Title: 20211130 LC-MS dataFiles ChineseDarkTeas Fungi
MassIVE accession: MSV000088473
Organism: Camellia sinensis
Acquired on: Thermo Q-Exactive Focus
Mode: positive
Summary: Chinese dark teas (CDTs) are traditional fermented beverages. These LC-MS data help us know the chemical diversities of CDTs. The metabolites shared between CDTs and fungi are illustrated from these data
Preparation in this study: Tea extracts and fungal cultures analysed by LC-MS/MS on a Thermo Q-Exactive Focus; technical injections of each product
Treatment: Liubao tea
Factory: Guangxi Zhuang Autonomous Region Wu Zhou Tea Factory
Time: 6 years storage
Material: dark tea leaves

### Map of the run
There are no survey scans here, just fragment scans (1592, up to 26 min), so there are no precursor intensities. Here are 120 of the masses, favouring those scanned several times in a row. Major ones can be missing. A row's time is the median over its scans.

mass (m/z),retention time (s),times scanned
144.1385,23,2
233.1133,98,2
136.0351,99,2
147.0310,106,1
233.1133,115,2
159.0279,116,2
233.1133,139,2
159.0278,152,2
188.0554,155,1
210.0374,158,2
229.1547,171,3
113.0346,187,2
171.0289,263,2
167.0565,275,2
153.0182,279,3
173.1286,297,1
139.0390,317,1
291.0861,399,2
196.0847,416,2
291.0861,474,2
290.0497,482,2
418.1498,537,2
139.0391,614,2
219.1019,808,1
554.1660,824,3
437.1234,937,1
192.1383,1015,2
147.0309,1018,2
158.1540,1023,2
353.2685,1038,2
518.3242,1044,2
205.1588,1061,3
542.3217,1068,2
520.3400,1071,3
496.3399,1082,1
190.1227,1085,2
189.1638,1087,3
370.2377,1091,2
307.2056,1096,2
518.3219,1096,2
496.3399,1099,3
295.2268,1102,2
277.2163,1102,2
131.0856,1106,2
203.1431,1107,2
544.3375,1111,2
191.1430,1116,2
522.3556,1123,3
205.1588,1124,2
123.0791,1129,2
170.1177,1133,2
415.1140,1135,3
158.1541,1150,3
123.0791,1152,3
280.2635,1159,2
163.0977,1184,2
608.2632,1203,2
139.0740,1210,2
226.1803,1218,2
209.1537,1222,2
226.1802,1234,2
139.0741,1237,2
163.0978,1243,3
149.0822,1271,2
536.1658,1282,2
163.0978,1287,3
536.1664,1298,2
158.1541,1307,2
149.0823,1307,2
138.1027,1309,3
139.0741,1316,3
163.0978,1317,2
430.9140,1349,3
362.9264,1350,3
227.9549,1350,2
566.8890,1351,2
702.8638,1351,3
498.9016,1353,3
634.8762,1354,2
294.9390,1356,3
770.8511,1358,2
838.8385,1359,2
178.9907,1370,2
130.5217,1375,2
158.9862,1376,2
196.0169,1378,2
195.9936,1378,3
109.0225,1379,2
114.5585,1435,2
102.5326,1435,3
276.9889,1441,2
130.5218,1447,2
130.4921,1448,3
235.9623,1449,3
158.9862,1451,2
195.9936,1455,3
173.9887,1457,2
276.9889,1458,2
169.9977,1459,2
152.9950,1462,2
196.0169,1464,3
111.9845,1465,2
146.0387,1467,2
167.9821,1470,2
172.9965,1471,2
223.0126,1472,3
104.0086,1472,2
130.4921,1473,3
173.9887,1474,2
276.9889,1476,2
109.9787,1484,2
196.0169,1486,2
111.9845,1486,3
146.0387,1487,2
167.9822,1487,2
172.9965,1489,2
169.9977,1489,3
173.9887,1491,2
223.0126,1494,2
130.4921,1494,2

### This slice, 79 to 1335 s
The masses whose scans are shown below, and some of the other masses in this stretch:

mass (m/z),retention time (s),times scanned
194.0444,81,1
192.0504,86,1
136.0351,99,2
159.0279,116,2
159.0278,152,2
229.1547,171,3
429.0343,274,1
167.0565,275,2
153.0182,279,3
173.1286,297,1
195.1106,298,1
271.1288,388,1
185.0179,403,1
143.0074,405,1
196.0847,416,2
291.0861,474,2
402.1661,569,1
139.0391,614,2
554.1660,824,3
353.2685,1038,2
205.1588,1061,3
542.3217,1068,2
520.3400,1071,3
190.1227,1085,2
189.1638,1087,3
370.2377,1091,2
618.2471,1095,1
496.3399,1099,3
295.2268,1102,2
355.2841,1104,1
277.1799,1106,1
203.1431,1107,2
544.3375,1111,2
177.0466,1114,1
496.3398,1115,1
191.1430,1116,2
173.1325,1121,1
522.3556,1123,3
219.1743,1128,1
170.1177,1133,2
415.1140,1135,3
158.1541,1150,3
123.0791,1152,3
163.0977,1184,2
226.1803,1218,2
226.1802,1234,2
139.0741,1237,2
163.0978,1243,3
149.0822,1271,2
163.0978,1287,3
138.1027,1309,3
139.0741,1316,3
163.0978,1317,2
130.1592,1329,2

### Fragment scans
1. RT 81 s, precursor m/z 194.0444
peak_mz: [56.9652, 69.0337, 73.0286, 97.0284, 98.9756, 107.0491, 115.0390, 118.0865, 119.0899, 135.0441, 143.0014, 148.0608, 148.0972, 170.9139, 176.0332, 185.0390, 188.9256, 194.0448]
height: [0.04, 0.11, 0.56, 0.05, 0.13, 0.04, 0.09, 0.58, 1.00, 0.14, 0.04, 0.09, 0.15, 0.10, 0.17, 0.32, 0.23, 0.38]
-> Neutral losses: H2O to 176.0332. Fragments with one fitting formula: 115.0390 C5H7O3+, 97.0284 C5H5O2+, 73.0286 C3H5O2+, 69.0337 C4H5O+. No confident formula. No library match.

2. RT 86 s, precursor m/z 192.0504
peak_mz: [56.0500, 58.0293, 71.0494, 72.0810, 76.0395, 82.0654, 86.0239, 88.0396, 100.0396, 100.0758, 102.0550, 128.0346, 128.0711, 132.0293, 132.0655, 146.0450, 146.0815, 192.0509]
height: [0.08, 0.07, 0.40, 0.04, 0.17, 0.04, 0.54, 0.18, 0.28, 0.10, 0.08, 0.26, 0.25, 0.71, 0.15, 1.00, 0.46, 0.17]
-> Tentatively 2-(carboxymethylamino)butanedioic acid, O=C(O)CNC(CC(=O)O)C(=O)O (C6H9NO6, [M+H]+). Class: Carboxylic acids and derivatives.
Possible structures for C6H9NO6 [M+H]+ (probability): 52% 2-(carboxymethylamino)butanedioic acid, O=C(O)CNC(CC(=O)O)C(=O)O; 48% something else
Assigned peaks: 56.0500 C3H6N+; 58.0293 C2H4NO+; 71.0494 C4H7O+; 76.0395 C2H6NO2+; 86.0239 C3H4NO2+; 88.0396 C3H6NO2+; 100.0396 C4H6NO2+; 102.0550 C4H8NO2+; 128.0346 C5H6NO3+; 132.0293 C4H6NO4+; 146.0450 C5H8NO4+; 192.0509 C6H10NO6+ precursor

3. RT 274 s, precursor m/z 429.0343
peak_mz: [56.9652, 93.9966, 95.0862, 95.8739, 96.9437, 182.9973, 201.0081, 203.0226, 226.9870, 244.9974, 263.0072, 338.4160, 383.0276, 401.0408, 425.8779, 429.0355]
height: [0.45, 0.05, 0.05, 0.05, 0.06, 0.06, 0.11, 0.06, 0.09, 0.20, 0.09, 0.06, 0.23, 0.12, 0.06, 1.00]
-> Reads as calcium adduct ion (CaC15H17O12+).

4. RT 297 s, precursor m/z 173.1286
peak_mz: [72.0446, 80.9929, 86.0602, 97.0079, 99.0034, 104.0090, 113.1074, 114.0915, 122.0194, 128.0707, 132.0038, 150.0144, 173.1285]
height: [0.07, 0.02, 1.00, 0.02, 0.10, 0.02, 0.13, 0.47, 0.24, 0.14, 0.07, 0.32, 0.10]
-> Tentatively 4-acetamido-N,N-dimethylbutanamide, CC(=O)NCCCC(=O)N(C)C (C8H16N2O2, [M+H]+).
Possible structures for C8H16N2O2 [M+H]+ (probability): 50% 4-acetamido-N,N-dimethylbutanamide, CC(=O)NCCCC(=O)N(C)C; 8% CCNC(=O)CCCNC(C)=O (in silico); 42% something else
Assigned peaks: 72.0446 C3H6NO+; 86.0602 C4H8NO+; 113.1074 C6H13N2+; 114.0915 C6H12NO+; 128.0707 C6H10NO2+; 173.1285 C8H17N2O2+ precursor

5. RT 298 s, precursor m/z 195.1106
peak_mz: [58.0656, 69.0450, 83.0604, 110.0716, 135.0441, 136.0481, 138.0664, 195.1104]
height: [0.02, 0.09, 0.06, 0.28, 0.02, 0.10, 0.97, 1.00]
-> Elutes with scan 4, and the two masses fit one molecule, C8H16N2O2, as [M+H]+ there and [M+Na]+ here. So this ion is probably C8H16N2NaO2+.

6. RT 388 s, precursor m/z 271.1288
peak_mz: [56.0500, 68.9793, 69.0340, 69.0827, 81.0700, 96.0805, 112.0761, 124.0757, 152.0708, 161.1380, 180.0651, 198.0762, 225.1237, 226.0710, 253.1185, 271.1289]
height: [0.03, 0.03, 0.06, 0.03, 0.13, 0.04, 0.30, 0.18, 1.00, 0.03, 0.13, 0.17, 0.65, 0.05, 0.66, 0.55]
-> The ion is C12H19N2O5+. Class: Carboxylic acids and derivatives.
Assigned peaks: 69.0340 C4H5O+; 81.0700 C6H9+; 112.0761 C6H10NO+; 124.0757 C7H10NO+; 152.0708 C8H10NO2+; 180.0651 C9H10NO3+; 198.0762 C9H12NO4+; 225.1237 C11H17N2O3+; 226.0710 C10H12NO5+; 253.1185 C12H17N2O4+; 271.1289 C12H19N2O5+ precursor

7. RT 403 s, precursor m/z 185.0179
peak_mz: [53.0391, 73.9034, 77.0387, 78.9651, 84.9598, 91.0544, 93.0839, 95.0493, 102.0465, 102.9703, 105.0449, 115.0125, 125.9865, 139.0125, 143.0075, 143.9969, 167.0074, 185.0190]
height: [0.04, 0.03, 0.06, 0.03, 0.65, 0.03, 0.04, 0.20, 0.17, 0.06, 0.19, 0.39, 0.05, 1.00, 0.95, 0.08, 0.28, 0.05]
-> The ion is C9H8ClO2+. What was isolated is the M+2 isotope of that ion.

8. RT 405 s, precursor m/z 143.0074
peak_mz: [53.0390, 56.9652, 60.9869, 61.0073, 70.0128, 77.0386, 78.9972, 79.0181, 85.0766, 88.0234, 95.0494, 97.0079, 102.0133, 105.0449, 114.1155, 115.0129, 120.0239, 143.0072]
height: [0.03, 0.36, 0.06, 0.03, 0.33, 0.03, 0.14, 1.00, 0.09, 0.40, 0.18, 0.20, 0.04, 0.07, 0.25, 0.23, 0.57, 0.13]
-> Neutral losses: CO to 115.0129. No confident formula. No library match.

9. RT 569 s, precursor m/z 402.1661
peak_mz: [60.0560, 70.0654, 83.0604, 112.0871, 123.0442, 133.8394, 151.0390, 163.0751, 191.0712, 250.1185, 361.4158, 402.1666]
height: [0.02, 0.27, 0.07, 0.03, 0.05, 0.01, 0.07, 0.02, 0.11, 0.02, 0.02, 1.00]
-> Fragments with one fitting formula: 123.0442 C7H7O2+, 112.0871 C5H10N3+, 83.0604 C4H7N2+, 70.0654 C4H8N+. Possible markers: 70.0654 (proline immonium). No confident formula. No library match.

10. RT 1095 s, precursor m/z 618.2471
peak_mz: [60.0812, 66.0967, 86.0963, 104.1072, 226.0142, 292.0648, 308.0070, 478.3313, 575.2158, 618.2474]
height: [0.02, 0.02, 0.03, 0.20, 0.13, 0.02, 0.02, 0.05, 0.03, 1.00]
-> Fragments with one fitting formula: 104.1072 C5H14NO+, 86.0963 C5H12N+, 60.0812 C3H10N+. Possible markers: 104.1072 (choline), 86.0963 (leucine or isoleucine immonium). No confident formula. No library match.

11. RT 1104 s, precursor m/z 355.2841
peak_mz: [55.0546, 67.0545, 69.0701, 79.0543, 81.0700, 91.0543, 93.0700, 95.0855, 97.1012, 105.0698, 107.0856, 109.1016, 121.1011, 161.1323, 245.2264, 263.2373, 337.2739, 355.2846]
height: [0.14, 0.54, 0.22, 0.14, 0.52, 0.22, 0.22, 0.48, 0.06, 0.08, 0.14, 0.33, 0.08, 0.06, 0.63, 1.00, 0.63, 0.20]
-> Level 3: C21H38O4 | [M+H]+ | MG 18:2 or isomer.
Assigned peaks: 79.0543 C6H7+; 81.0700 C6H9+; 91.0543 C7H7+; 93.0700 C7H9+; 95.0855 C7H11+; 97.1012 C7H13+; 105.0698 C8H9+; 107.0856 C8H11+; 109.1016 C8H13+; 121.1011 C9H13+; 161.1323 C12H17+; 245.2264 C18H29+; 263.2373 C18H31O+; 337.2739 C21H37O3+; 355.2846 C21H39O4+ precursor

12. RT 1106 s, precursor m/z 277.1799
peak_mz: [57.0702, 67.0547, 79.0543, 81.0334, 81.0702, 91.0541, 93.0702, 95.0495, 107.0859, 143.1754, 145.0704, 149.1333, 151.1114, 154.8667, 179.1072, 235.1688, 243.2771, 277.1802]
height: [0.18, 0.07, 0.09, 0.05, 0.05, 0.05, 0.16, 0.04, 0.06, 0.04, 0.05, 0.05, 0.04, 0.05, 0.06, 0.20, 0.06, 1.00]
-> The ion is C17H25O3+.
Possible structures for C17H24O3 [M+H]+ (probability): 7% (3-formyl-7,11-dimethyldodeca-1,3,6,10-tetraenyl) acetate, CC(=O)OC=CC(C=O)=CCC=C(C)CCC=C(C)C; 5% shogaol, CCCCCC=CC(=O)CCc1ccc(O)c(OC)c1; 4% CCC(C)C=C(C)C=Cc1oc(OC)c(C)c(=O)c1C (in silico); 84% something else
Assigned peaks: 57.0702 C4H9+; 67.0547 C5H7+; 79.0543 C6H7+; 81.0334 C5H5O+; 81.0702 C6H9+; 91.0541 C7H7+; 93.0702 C7H9+; 95.0495 C6H7O+; 107.0859 C8H11+; 149.1333 C11H17+; 151.1114 C10H15O+; 179.1072 C11H15O2+; 235.1688 C15H23O2+; 277.1802 C17H25O3+ precursor

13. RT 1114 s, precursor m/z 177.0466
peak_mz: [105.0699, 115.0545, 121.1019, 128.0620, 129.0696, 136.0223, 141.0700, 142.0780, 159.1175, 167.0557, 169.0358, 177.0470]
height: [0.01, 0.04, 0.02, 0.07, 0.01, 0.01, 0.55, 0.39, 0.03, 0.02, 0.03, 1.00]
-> The ion is C11H10Cl+.
Possible structures for C11H9Cl [M+H]+ (probability): 16% 2-(chloromethylidene)-1H-naphthalene, ClC=C1C=Cc2ccccc2C1; 7% 1-chloro-3-methylazulene, Cc1cc(Cl)c2cccccc1-2; 77% something else
Assigned peaks: 115.0545 C9H7+; 128.0620 C10H8+•; 141.0700 C11H9+; 142.0780 C11H10+•; 177.0470 C11H10Cl+ precursor

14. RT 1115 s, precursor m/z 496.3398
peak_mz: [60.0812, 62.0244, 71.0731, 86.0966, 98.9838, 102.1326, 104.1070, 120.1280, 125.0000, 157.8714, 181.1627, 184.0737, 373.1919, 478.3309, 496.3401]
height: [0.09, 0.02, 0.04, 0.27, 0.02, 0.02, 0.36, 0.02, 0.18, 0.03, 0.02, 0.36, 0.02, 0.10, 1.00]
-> lysophosphatidylcholine; LPC 16:0; C24H50NO7P; [M+H]+.
Assigned peaks: 60.0812 C3H10N+; 62.0244 CH4NO2+; 86.0966 C5H12N+; 98.9838 H4O4P+; 104.1070 C5H14NO+; 125.0000 C2H6O4P+; 184.0737 C5H15NO4P+; 478.3309 C24H49NO6P+; 496.3401 C24H51NO7P+ precursor

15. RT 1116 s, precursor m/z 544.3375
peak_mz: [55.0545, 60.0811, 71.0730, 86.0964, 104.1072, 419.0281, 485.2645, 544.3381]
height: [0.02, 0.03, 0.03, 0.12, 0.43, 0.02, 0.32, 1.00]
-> C26H52NNaO7P+; most likely C26H52NO7P as [M+Na]+. No structure assigned.
Assigned peaks: 55.0545 C4H7+; 60.0811 C3H10N+; 86.0964 C5H12N+; 104.1072 C5H14NO+; 485.2645 C23H43NaO7P+; 544.3381 C26H52NNaO7P+ precursor

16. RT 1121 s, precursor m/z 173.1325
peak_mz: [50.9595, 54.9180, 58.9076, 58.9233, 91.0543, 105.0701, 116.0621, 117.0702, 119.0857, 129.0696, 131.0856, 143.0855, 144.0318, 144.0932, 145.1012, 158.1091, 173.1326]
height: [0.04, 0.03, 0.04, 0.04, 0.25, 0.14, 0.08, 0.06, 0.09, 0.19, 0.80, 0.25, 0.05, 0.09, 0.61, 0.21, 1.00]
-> The ion is C13H17+.
Assigned peaks: 91.0543 C7H7+; 105.0701 C8H9+; 117.0702 C9H9+; 119.0857 C9H11+; 129.0696 C10H9+; 131.0856 C10H11+; 143.0855 C11H11+; 144.0932 C11H12+•; 145.1012 C11H13+; 158.1091 C12H14+•; 173.1326 C13H17+ precursor

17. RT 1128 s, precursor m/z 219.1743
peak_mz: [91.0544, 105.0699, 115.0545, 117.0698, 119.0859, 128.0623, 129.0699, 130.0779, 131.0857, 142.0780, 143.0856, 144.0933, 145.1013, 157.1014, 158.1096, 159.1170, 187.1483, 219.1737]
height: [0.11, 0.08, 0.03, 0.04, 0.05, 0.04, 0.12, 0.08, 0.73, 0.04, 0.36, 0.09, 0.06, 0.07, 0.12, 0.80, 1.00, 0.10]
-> The ion is C15H23O+.
Assigned peaks: 91.0544 C7H7+; 105.0699 C8H9+; 117.0698 C9H9+; 119.0859 C9H11+; 131.0857 C10H11+; 145.1013 C11H13+; 157.1014 C12H13+; 158.1096 C12H14+•; 159.1170 C12H15+; 187.1483 C14H19+; 219.1737 C15H23O+ precursor

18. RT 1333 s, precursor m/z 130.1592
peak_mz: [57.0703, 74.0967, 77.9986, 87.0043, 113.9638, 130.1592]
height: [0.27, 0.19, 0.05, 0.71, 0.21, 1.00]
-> The ion is C8H20N+.

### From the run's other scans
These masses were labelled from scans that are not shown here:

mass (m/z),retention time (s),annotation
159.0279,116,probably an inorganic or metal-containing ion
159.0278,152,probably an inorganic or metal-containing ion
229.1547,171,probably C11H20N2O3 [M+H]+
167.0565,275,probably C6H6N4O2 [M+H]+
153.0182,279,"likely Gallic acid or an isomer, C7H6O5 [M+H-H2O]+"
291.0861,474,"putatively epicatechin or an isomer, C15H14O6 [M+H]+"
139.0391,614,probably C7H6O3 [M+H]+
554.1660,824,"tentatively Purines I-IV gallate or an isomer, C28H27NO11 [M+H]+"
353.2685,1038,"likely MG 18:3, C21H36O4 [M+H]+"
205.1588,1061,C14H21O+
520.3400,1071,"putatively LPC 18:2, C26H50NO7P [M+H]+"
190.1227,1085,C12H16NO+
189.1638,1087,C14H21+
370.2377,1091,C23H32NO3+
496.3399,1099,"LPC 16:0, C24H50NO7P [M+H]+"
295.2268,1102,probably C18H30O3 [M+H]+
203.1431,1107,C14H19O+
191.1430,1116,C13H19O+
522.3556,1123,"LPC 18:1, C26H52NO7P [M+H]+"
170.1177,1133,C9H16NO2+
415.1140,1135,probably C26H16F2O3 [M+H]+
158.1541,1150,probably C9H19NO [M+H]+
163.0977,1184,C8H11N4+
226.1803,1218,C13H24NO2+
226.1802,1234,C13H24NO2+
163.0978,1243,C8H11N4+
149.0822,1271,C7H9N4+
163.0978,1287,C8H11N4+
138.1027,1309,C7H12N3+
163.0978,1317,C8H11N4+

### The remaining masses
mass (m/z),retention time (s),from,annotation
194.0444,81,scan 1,unlabelled
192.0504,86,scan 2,"tentatively 2-(carboxymethylamino)butanedioic acid, C6H9NO6 [M+H]+"
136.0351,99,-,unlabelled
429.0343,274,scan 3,probably a calcium adduct ion
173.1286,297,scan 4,"tentatively 4-acetamido-N,N-dimethylbutanamide, C8H16N2O2 [M+H]+"
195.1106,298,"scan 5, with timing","probably [M+Na]+ of the molecule that gives 173.1286 (tentatively 4-acetamido-N,N-dimethylbutanamide)"
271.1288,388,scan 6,C12H19N2O5+
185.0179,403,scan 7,perhaps an isotope peak of C9H8ClO2+
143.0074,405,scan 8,unlabelled
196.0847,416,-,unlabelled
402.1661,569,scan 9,unlabelled
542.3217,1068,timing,probably [M+Na]+ of the molecule that gives 520.3400 (putatively LPC 18:2)
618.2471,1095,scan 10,unlabelled
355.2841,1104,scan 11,"tentatively MG 18:2 or an isomer, C21H38O4 [M+H]+"
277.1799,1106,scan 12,C17H25O3+
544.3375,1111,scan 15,probably C26H52NO7P [M+Na]+
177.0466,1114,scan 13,C11H10Cl+
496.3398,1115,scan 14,"LPC 16:0, C24H50NO7P [M+H]+"
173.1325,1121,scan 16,C13H17+
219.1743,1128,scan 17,C15H23O+
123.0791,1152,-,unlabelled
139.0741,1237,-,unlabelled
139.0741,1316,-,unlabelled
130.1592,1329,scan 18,probably C8H20N+

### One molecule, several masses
- At 297 s, 2 masses probably come from one molecule, tentatively 4-acetamido-N,N-dimethylbutanamide (C8H16N2O2): 173.1286 [M+H]+ and 195.1106 [M+Na]+.
- At 1071 s, 2 masses probably come from one molecule, putatively LPC 18:2 (C26H50NO7P): 520.3400 [M+H]+ and 542.3217 [M+Na]+.